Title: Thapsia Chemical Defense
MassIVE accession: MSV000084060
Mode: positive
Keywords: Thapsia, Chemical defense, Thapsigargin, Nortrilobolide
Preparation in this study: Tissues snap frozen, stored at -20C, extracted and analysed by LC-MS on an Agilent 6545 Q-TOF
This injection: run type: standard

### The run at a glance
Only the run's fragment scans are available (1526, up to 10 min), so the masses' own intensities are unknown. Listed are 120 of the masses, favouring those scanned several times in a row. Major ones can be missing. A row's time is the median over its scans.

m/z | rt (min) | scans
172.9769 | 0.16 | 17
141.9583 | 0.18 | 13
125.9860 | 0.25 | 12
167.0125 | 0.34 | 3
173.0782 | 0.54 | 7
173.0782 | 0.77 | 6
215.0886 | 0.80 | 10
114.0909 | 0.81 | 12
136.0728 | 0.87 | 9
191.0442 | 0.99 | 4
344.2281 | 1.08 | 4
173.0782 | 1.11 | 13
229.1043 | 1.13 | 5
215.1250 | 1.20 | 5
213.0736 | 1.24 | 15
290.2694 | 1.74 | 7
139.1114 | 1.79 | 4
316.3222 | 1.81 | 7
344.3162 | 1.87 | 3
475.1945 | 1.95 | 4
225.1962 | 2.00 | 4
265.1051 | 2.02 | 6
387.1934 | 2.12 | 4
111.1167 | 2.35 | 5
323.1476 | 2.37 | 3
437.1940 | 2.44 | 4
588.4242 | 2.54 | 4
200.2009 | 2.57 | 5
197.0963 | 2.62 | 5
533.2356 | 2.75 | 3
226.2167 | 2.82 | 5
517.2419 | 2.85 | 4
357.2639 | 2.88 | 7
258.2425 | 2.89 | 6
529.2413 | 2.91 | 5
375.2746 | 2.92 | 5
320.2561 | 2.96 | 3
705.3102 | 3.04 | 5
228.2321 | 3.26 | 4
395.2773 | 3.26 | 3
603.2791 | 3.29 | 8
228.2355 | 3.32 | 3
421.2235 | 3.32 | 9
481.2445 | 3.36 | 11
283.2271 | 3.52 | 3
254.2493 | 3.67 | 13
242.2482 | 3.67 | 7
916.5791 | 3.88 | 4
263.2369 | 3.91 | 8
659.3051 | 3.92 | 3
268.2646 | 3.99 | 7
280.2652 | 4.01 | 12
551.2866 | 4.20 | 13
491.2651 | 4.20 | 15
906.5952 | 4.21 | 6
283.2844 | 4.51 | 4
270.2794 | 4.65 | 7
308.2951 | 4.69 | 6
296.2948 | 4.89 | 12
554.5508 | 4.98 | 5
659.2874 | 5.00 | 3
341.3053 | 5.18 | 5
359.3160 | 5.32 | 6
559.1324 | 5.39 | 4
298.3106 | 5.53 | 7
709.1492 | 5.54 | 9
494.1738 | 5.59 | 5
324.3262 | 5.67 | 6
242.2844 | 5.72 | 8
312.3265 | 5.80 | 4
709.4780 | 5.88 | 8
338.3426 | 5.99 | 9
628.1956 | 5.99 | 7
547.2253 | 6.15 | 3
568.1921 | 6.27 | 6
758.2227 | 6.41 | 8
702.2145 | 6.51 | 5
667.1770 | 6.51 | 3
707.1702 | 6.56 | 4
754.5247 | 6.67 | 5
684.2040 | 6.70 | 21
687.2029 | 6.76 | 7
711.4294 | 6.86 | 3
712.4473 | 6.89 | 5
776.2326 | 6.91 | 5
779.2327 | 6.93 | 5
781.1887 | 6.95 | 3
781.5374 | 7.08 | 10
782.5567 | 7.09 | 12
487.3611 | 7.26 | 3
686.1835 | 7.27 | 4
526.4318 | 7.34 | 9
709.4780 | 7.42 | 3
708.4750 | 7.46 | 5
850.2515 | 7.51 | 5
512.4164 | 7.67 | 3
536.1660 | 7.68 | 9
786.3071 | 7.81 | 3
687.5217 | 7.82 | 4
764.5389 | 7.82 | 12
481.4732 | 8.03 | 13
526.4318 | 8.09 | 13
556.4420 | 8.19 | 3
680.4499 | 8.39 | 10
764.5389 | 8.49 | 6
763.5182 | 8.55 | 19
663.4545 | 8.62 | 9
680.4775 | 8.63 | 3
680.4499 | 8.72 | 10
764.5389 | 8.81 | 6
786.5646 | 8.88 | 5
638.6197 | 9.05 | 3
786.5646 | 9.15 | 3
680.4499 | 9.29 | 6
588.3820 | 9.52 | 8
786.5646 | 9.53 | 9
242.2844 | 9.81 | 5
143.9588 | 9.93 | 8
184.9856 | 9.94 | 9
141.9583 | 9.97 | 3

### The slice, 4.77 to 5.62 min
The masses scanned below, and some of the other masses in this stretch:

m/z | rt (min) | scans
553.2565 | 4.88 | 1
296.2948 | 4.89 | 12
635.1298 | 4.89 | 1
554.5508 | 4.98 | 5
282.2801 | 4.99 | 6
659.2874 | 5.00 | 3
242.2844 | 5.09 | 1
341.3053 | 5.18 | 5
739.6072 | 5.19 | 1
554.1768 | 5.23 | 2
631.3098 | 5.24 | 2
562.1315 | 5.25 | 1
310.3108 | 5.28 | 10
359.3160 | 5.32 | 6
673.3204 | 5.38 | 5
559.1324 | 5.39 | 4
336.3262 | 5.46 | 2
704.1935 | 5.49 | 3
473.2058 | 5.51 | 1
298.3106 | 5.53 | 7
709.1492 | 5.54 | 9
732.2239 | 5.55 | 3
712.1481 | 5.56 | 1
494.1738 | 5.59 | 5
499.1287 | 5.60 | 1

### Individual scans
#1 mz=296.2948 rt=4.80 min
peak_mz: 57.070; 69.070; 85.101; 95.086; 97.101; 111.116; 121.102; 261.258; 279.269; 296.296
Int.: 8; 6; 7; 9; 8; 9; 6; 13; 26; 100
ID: A weak lead: FA 19:1 amide, C19H37NO, [M+H]+. (p = 0.65).
Fragment ions:
- 296.296: C19H38NO+ precursor
- 279.269: C19H35O+ (NH3 lost)
- 261.258: C19H33+ (H2O + NH3 lost)
- 121.102: C9H13+
- 111.116: C8H15+ (C11H23NO lost)
- 97.101: C7H13+ (C12H25NO lost)
- 95.086: C7H11+
- 85.101: C6H13+
- 69.070: C5H9+
- 57.070: C4H9+

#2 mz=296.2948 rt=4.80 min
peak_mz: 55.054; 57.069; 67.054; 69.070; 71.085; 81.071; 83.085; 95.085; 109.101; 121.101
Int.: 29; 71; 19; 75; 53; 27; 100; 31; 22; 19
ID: A weak lead: FA 19:1 amide, C19H37NO, [M+H]+. (p = 0.63).
Fragment ions:
- 121.101: C9H13+
- 109.101: C8H13+ (C11H25NO lost)
- 95.085: C7H11+
- 83.085: C6H11+
- 71.085: C5H11+
- 69.070: C5H9+
- 67.054: C5H7+
- 57.069: C4H9+
- 55.054: C4H7+

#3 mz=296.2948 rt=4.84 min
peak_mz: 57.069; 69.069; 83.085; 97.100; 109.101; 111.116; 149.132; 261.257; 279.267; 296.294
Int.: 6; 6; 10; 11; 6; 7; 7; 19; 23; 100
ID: A weak lead: FA 19:1 amide, C19H37NO, [M+H]+. (p = 0.63).
Fragment ions:
- 296.294: C19H38NO+ precursor
- 279.267: C19H35O+ (NH3 lost)
- 261.257: C19H33+ (H2O + NH3 lost)
- 149.132: C11H17+
- 111.116: C8H15+ (C11H23NO lost)
- 109.101: C8H13+ (C11H25NO lost)
- 97.100: C7H13+ (C12H25NO lost)
- 83.085: C6H11+
- 69.069: C5H9+
- 57.069: C4H9+

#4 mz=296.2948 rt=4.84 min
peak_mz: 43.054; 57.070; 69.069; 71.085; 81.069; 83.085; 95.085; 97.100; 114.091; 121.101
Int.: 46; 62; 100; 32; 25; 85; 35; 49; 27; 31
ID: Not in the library, but it fragments like FA 18:1 amide offset by +14.0157 = +CH2. Formula C19H37NO, [M+H]+. Likely change: one more CH2 (methylated form or homolog). Treat the relationship as a lead only.
Fragment ions:
- 121.101: C9H13+
- 114.091: C6H12NO+ (C13H26 lost)
- 97.100: C7H13+ (C12H25NO lost)
- 95.085: C7H11+
- 83.085: C6H11+
- 81.069: C6H9+
- 71.085: C5H11+
- 69.069: C5H9+
- 57.070: C4H9+

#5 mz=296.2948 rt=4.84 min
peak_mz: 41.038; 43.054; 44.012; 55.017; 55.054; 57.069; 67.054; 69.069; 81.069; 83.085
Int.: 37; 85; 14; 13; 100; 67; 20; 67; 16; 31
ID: A weak lead: FA 19:1 amide, C19H37NO, [M+H]+. A better scan would help confirm this. (p = 0.59).
Fragment ions:
- 83.085: C6H11+
- 81.069: C6H9+
- 69.069: C5H9+
- 67.054: C5H7+
- 57.069: C4H9+
- 55.054: C4H7+
- 55.017: C3H3O+
- 44.012: CH2NO+
- 43.054: C3H7+
- 41.038: C3H5+

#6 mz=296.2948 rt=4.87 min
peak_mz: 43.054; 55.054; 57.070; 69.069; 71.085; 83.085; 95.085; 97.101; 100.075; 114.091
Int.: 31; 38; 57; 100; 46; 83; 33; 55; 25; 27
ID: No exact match. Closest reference: FA 18:1 amide ([M+H]+ 282.2791), shifted by +14.0157 (+CH2). Formula C19H37NO, [M+H]+. Probably one more CH2 (methylated form or homolog); the site is not known.
Fragment ions:
- 114.091: C6H12NO+ (C13H26 lost)
- 100.075: C5H10NO+ (C14H28 lost)
- 97.101: C7H13+ (C12H25NO lost)
- 95.085: C7H11+
- 83.085: C6H11+
- 71.085: C5H11+
- 69.069: C5H9+
- 57.070: C4H9+
- 55.054: C4H7+

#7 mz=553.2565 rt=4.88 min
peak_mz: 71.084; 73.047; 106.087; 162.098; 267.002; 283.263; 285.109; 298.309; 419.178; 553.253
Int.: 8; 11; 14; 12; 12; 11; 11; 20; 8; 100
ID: Best ion formula, uncertain: C33H38NaO6+. This ion alone may not settle the call.

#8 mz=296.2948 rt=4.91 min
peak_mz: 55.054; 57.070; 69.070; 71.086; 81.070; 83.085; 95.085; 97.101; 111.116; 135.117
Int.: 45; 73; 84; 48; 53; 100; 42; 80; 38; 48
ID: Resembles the [M+H]+ spectrum of FA 18:1 amide (m/z 282.2791); the precursor differs by +CH2. So [M+H]+ of C19H37NO. Likely change: one more CH2 (methylated form or homolog). The link is tentative.
Fragment ions:
- 135.117: C10H15+
- 111.116: C8H15+ (C11H23NO lost)
- 97.101: C7H13+ (C12H25NO lost)
- 95.085: C7H11+
- 83.085: C6H11+
- 81.070: C6H9+
- 71.086: C5H11+
- 69.070: C5H9+
- 57.070: C4H9+
- 55.054: C4H7+

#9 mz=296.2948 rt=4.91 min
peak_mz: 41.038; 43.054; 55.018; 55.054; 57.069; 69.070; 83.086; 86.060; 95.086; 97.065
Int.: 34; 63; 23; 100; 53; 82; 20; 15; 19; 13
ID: Ion C19H38NO+, likely [M+H]+ of C19H37NO; structure open. (p = 0.82).
Fragment ions:
- 97.065: C6H9O+ (C13H29N lost)
- 95.086: C7H11+
- 86.060: C4H8NO+
- 83.086: C6H11+
- 69.070: C5H9+
- 57.069: C4H9+
- 55.054: C4H7+
- 55.018: C3H3O+
- 43.054: C3H7+
- 41.038: C3H5+

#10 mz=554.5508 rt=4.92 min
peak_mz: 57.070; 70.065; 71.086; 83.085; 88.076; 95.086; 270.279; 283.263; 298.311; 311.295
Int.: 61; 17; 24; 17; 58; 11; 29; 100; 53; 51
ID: The ion is C35H72NO3+. (p = 0.99).
Fragment ions:
- 311.295: C20H39O2+
- 298.311: C19H40NO+
- 283.263: C18H35O2+
- 270.279: C17H36NO+
- 95.086: C7H11+
- 83.085: C6H11+
- 71.086: C5H11+
- 57.070: C4H9+

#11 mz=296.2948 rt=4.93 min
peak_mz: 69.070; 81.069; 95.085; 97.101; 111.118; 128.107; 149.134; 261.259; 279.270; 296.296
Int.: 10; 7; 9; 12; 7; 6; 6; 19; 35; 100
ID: The ion is C19H38NO+. (p = 1.00).
Fragment ions:
- 296.296: C19H38NO+ precursor
- 261.259: C19H33+ (H2O + NH3 lost)
- 128.107: C7H14NO+ (C12H24 lost)
- 97.101: C7H13+ (C12H25NO lost)
- 95.085: C7H11+
- 81.069: C6H9+
- 69.070: C5H9+

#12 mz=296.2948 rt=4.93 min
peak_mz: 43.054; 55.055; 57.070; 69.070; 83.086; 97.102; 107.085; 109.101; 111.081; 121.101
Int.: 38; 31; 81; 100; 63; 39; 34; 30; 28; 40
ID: The ion is C19H38NO+. (p = 1.00). Likely class: Fatty Acyls.
Fragment ions:
- 121.101: C9H13+
- 111.081: C7H11O+ (C12H27N lost)
- 109.101: C8H13+ (C11H25NO lost)
- 107.085: C8H11+
- 97.102: C7H13+ (C12H25NO lost)
- 83.086: C6H11+
- 69.070: C5H9+
- 57.070: C4H9+
- 55.055: C4H7+
- 43.054: C3H7+

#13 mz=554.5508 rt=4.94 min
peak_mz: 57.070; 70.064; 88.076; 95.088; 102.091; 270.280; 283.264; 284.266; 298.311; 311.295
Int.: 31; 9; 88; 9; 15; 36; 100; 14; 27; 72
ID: The ion is C35H72NO3+. (p = 0.99).
Fragment ions:
- 311.295: C20H39O2+
- 298.311: C19H40NO+
- 283.264: C18H35O2+
- 270.280: C17H36NO+
- 57.070: C4H9+

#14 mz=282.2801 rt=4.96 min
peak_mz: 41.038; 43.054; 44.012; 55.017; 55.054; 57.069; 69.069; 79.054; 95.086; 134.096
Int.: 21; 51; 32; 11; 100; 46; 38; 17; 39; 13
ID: Ion C18H36NO+, likely [M+H]+ of C18H35NO; structure open. (p = 0.93).
Fragment ions:
- 95.086: C7H11+ (C11H25NO lost)
- 79.054: C6H7+
- 69.069: C5H9+
- 57.069: C4H9+
- 55.054: C4H7+
- 55.017: C3H3O+
- 44.012: CH2NO+
- 43.054: C3H7+
- 41.038: C3H5+

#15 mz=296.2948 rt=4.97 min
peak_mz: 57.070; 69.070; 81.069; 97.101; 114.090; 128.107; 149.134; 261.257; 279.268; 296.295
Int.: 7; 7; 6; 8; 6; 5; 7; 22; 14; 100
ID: A weak lead: FA 19:1 amide, C19H37NO, [M+H]+. (p = 0.58).
Fragment ions:
- 296.295: C19H38NO+ precursor
- 279.268: C19H35O+ (NH3 lost)
- 261.257: C19H33+ (H2O + NH3 lost)
- 128.107: C7H14NO+ (C12H24 lost)
- 114.090: C6H12NO+ (C13H26 lost)
- 97.101: C7H13+ (C12H25NO lost)
- 81.069: C6H9+
- 69.070: C5H9+
- 57.070: C4H9+

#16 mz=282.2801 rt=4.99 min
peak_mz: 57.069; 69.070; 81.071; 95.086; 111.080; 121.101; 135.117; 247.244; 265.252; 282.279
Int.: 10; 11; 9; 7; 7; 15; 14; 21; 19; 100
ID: The ion is C18H36NO+. (p = 0.99). Likely class: Fatty Acyls.
Fragment ions:
- 282.279: C18H36NO+ precursor
- 265.252: C18H33O+ (NH3 lost)
- 135.117: C10H15+
- 121.101: C9H13+
- 111.080: C7H11O+ (C11H25N lost)
- 95.086: C7H11+ (C11H25NO lost)
- 69.070: C5H9+
- 57.069: C4H9+

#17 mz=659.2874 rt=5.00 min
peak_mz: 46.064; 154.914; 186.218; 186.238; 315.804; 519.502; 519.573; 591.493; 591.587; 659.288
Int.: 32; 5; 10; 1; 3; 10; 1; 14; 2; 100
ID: Best ion formula, uncertain: C33H50NaO8P2+. This ion alone may not settle the call.

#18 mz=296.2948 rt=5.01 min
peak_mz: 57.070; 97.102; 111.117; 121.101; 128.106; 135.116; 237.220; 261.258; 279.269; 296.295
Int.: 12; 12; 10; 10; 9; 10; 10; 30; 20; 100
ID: A weak lead: FA 19:1 amide, C19H37NO, [M+H]+. (p = 0.64).
Fragment ions:
- 296.295: C19H38NO+ precursor
- 279.269: C19H35O+ (NH3 lost)
- 261.258: C19H33+ (H2O + NH3 lost)
- 237.220: C16H29O+ (C3H9N lost)
- 135.116: C10H15+
- 128.106: C7H14NO+ (C12H24 lost)
- 121.101: C9H13+
- 111.117: C8H15+ (C11H23NO lost)
- 97.102: C7H13+ (C12H25NO lost)
- 57.070: C4H9+

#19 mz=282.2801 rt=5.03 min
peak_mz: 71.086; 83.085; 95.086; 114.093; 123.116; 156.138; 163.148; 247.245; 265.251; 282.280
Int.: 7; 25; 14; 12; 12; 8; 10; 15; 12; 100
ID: A weak lead: FA 18:1 amide, C18H35NO, [M+H]+. (p = 0.53).
Fragment ions:
- 282.280: C18H36NO+ precursor
- 265.251: C18H33O+ (NH3 lost)
- 156.138: C9H18NO+ (C9H18 lost)
- 123.116: C9H15+ (C9H21NO lost)
- 95.086: C7H11+ (C11H25NO lost)
- 83.085: C6H11+ (C12H25NO lost)
- 71.086: C5H11+

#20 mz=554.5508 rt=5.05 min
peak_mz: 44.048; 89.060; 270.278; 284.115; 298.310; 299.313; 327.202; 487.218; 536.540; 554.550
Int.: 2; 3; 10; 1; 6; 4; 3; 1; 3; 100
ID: Best ion formula, uncertain: C35H72NO3+. (p = 0.85).
Fragment ions:
- 554.550: C35H72NO3+ precursor
- 536.540: C35H70NO2+ (H2O lost)
- 298.310: C19H40NO+
- 270.278: C17H36NO+

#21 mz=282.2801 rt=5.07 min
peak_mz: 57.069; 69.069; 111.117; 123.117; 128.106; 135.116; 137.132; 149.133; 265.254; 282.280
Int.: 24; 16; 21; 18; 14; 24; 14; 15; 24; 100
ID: A weak lead: FA 18:1 amide, C18H35NO, [M+H]+. (p = 0.56).
Fragment ions:
- 282.280: C18H36NO+ precursor
- 265.254: C18H33O+ (NH3 lost)
- 149.133: C11H17+
- 137.132: C10H17+ (C8H19NO lost)
- 135.116: C10H15+
- 128.106: C7H14NO+ (C11H22 lost)
- 123.117: C9H15+ (C9H21NO lost)
- 111.117: C8H15+ (C10H21NO lost)
- 69.069: C5H9+
- 57.069: C4H9+

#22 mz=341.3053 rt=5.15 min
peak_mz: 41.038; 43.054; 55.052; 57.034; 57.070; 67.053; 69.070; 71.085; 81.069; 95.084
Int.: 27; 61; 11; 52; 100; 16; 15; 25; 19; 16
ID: Ion C21H41O3+, likely [M+H]+ of C21H40O3; structure open. (p = 0.74).
Fragment ions:
- 95.084: C7H11+
- 81.069: C6H9+
- 71.085: C5H11+
- 69.070: C5H9+
- 67.053: C5H7+
- 57.070: C4H9+
- 57.034: C3H5O+
- 43.054: C3H7+
- 41.038: C3H5+
Possible structures for C21H40O3 [M+H]+ (probability):
- Glycidyl stearate, CCCCCCCCCCCCCCCCCC(=O)OCC1CO1: 0.33
- oxiran-2-ylmethyl 16-methylheptadecanoate, CC(C)CCCCCCCCCCCCCCC(=O)OCC1CO1: 0.04
- oxiran-2-ylmethyl 2-octyldecanoate, CCCCCCCCC(CCCCCCCC)C(=O)OCC1CO1: 0.04
- something else: 0.59

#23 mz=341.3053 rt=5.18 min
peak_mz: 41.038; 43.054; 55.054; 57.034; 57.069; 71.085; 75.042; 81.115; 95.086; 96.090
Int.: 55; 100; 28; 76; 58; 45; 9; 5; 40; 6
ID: Ion C21H41O3+, likely [M+H]+ of C21H40O3; structure open. (p = 0.73).
Fragment ions:
- 95.086: C7H11+
- 71.085: C5H11+
- 57.069: C4H9+
- 57.034: C3H5O+
- 55.054: C4H7+
- 43.054: C3H7+
- 41.038: C3H5+
Possible structures for C21H40O3 [M+H]+ (probability):
- Glycidyl stearate, CCCCCCCCCCCCCCCCCC(=O)OCC1CO1: 0.33
- oxiran-2-ylmethyl 16-methylheptadecanoate, CC(C)CCCCCCCCCCCCCCC(=O)OCC1CO1: 0.04
- oxiran-2-ylmethyl 2-octyldecanoate, CCCCCCCCC(CCCCCCCC)C(=O)OCC1CO1: 0.04
- something else: 0.59

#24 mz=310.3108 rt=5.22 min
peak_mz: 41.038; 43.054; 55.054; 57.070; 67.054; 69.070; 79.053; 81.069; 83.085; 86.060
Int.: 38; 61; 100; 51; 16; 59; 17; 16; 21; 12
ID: A weak lead: FA 20:1 amide, C20H39NO, [M+H]+. (p = 0.54).
Fragment ions:
- 86.060: C4H8NO+
- 83.085: C6H11+
- 81.069: C6H9+
- 79.053: C6H7+
- 69.070: C5H9+
- 67.054: C5H7+
- 57.070: C4H9+
- 55.054: C4H7+
- 43.054: C3H7+
- 41.038: C3H5+

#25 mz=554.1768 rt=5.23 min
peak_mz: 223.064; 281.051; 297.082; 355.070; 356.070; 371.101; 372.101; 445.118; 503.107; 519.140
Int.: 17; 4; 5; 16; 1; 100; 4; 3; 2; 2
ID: Likely siloxane background ion. (p = 0.95)

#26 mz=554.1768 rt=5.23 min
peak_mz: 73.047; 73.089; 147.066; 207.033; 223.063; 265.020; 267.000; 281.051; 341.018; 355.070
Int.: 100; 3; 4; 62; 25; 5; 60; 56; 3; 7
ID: Likely siloxane background ion. (p = 0.95)

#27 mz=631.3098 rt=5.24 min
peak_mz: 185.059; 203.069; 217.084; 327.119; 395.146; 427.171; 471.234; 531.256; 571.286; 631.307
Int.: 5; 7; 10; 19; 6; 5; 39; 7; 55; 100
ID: Best ion formula, uncertain: C32H48NaO11+. (p = 0.57).
Fragment ions:
- 631.307: C32H48NaO11+ precursor
- 571.286: C30H44NaO9+ (C2H4O2 lost)
- 427.171: C22H28NaO7+
- 395.146: C21H24NaO6+
- 327.119: C17H20NaO5+
- 203.069: C12H11O3+
- 185.059: C12H9O2+

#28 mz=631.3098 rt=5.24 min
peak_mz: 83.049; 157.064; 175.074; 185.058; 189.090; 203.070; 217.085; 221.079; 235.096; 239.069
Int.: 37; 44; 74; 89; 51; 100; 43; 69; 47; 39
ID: Formula candidates: C27H52O14P+ 0.38; C32H48NaO11+ 0.10.

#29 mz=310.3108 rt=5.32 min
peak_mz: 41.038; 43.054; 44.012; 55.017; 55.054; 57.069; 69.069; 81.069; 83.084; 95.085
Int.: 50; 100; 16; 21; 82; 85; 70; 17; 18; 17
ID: A weak lead: FA 20:1 amide, C20H39NO, [M+H]+. (p = 0.54).
Fragment ions:
- 95.085: C7H11+
- 83.084: C6H11+
- 81.069: C6H9+
- 69.069: C5H9+
- 57.069: C4H9+
- 55.054: C4H7+
- 55.017: C3H3O+
- 44.012: CH2NO+
- 43.054: C3H7+
- 41.038: C3H5+

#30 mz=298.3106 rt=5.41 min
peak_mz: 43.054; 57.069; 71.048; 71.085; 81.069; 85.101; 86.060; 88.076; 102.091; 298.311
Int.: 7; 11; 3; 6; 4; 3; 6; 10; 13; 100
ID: [M+H]+ of C19H39NO; probably amylamine-C14:0, CCCCCCCCCCCCCC(=O)NCCCCC or a near isomer. (p = 0.72).
Fragment ions:
- 298.311: C19H40NO+ precursor
- 102.091: C5H12NO+ (C14H28 lost)
- 88.076: C4H10NO+
- 86.060: C4H8NO+
- 85.101: C6H13+
- 81.069: C6H9+
- 71.085: C5H11+
- 71.048: C4H7O+
- 57.069: C4H9+
- 43.054: C3H7+

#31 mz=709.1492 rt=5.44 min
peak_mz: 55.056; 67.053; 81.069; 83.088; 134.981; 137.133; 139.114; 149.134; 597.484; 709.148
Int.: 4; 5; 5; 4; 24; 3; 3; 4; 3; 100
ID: By mass alone: 137.133 C10H17+, 81.069 C6H9+, 67.053 C5H7+.

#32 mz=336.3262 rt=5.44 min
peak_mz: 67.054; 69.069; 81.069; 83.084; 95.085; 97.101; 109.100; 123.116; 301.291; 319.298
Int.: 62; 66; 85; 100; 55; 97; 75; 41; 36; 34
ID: A weak lead: FA 22:2 amide, C22H41NO, [M+H]+. (p = 0.82).
Fragment ions:
- 319.298: C22H39O+ (NH3 lost)
- 123.116: C9H15+
- 109.100: C8H13+
- 97.101: C7H13+
- 95.085: C7H11+
- 83.084: C6H11+
- 81.069: C6H9+
- 69.069: C5H9+
- 67.054: C5H7+

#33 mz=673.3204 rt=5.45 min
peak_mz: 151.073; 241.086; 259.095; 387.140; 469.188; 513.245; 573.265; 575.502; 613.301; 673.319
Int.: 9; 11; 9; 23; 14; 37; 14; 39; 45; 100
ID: Best ion formula, uncertain: C34H50NaO12+. (p = 0.57).
Fragment ions:
- 673.319: C34H50NaO12+ precursor
- 259.095: C15H15O4+
- 241.086: C15H13O3+
- 151.073: C7H12NaO2+

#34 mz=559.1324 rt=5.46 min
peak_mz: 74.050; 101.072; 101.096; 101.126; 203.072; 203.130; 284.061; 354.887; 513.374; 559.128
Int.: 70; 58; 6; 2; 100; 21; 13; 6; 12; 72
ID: By mass alone: 101.096 C6H13O+, 101.072 C4H9N2O+.

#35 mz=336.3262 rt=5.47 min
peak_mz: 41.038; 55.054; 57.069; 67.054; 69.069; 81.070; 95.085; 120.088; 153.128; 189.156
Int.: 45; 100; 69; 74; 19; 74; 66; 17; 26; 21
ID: A weak lead: FA 22:2 amide, C22H41NO, [M+H]+. (p = 0.56).
Fragment ions:
- 153.128: C10H17O+ (C12H25N lost)
- 95.085: C7H11+
- 81.070: C6H9+
- 69.069: C5H9+
- 67.054: C5H7+
- 57.069: C4H9+
- 55.054: C4H7+
- 41.038: C3H5+

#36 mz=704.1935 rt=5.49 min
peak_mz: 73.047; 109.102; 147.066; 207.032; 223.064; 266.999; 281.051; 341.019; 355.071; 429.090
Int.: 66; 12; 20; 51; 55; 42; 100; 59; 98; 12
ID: By mass alone: 109.102 C8H13+.

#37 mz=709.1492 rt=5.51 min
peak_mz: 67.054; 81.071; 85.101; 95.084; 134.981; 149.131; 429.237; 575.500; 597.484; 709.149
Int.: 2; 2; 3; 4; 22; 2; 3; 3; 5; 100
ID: By mass alone: 85.101 C6H13+, 81.071 C6H9+, 67.054 C5H7+. Formula candidates: C29H35NaO17P+ 0.09.

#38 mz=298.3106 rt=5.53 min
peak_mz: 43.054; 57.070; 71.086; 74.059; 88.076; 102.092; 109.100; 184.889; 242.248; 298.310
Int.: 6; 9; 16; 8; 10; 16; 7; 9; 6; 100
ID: Tentatively nonadecanamide, CCCCCCCCCCCCCCCCCCC(N)=O or a related isomer (C19H39NO, [M+H]+). (p = 0.50).
Fragment ions:
- 298.310: C19H40NO+ precursor
- 242.248: C15H32NO+ (C4H8 lost)
- 109.100: C8H13+
- 88.076: C4H10NO+
- 74.059: C3H8NO+
- 71.086: C5H11+
- 57.070: C4H9+
- 43.054: C3H7+
Possible structures for C19H39NO [M+H]+ (probability):
- nonadecanamide, CCCCCCCCCCCCCCCCCCC(N)=O: 0.34
- N-butylpentadecanamide, CCCCCCCCCCCCCCC(=O)NCCCC: 0.08
- something else: 0.58

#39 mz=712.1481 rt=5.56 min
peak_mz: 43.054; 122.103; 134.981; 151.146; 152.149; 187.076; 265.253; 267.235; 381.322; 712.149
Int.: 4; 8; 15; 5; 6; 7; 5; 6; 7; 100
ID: By mass alone: 43.054 C3H7+.

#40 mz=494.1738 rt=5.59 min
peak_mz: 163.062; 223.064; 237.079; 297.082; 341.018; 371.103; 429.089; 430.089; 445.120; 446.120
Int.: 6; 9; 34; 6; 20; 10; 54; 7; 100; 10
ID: Likely siloxane background ion. A better scan would help confirm this. (p = 0.93)

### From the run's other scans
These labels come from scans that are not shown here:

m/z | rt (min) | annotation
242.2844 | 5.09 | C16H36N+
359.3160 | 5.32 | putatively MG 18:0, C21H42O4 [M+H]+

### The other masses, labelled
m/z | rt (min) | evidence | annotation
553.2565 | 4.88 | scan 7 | tentatively C33H38NaO6+
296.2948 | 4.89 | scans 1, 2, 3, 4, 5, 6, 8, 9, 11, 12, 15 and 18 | tentatively FA 19:1 amide, C19H37NO [M+H]+, usually a lab contaminant
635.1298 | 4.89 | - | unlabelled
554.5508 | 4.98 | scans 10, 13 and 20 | C35H72NO3+
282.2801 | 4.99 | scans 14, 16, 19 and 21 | tentatively FA 18:1 amide, C18H35NO [M+H]+, usually a lab contaminant
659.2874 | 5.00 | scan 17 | tentatively C33H50NaO8P2+
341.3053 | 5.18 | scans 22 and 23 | probably C21H40O3 [M+H]+
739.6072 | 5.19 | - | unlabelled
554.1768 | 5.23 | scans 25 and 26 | probably a siloxane background ion
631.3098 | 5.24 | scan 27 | tentatively C32H48NaO11+
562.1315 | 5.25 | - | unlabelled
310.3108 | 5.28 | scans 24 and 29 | tentatively FA 20:1 amide, C20H39NO [M+H]+
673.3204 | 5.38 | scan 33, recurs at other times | tentatively C34H50NaO12+ (perhaps background, or a peak's tail)
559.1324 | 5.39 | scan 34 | unlabelled
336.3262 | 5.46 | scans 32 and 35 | tentatively FA 22:2 amide, C22H41NO [M+H]+, usually a lab contaminant
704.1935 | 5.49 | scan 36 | unlabelled
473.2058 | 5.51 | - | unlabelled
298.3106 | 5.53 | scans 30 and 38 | likely amylamine-C14:0 or an isomer, C19H39NO [M+H]+
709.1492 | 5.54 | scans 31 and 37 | unlabelled
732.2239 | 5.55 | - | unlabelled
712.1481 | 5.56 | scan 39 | unlabelled
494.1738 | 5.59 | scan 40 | probably a siloxane background ion
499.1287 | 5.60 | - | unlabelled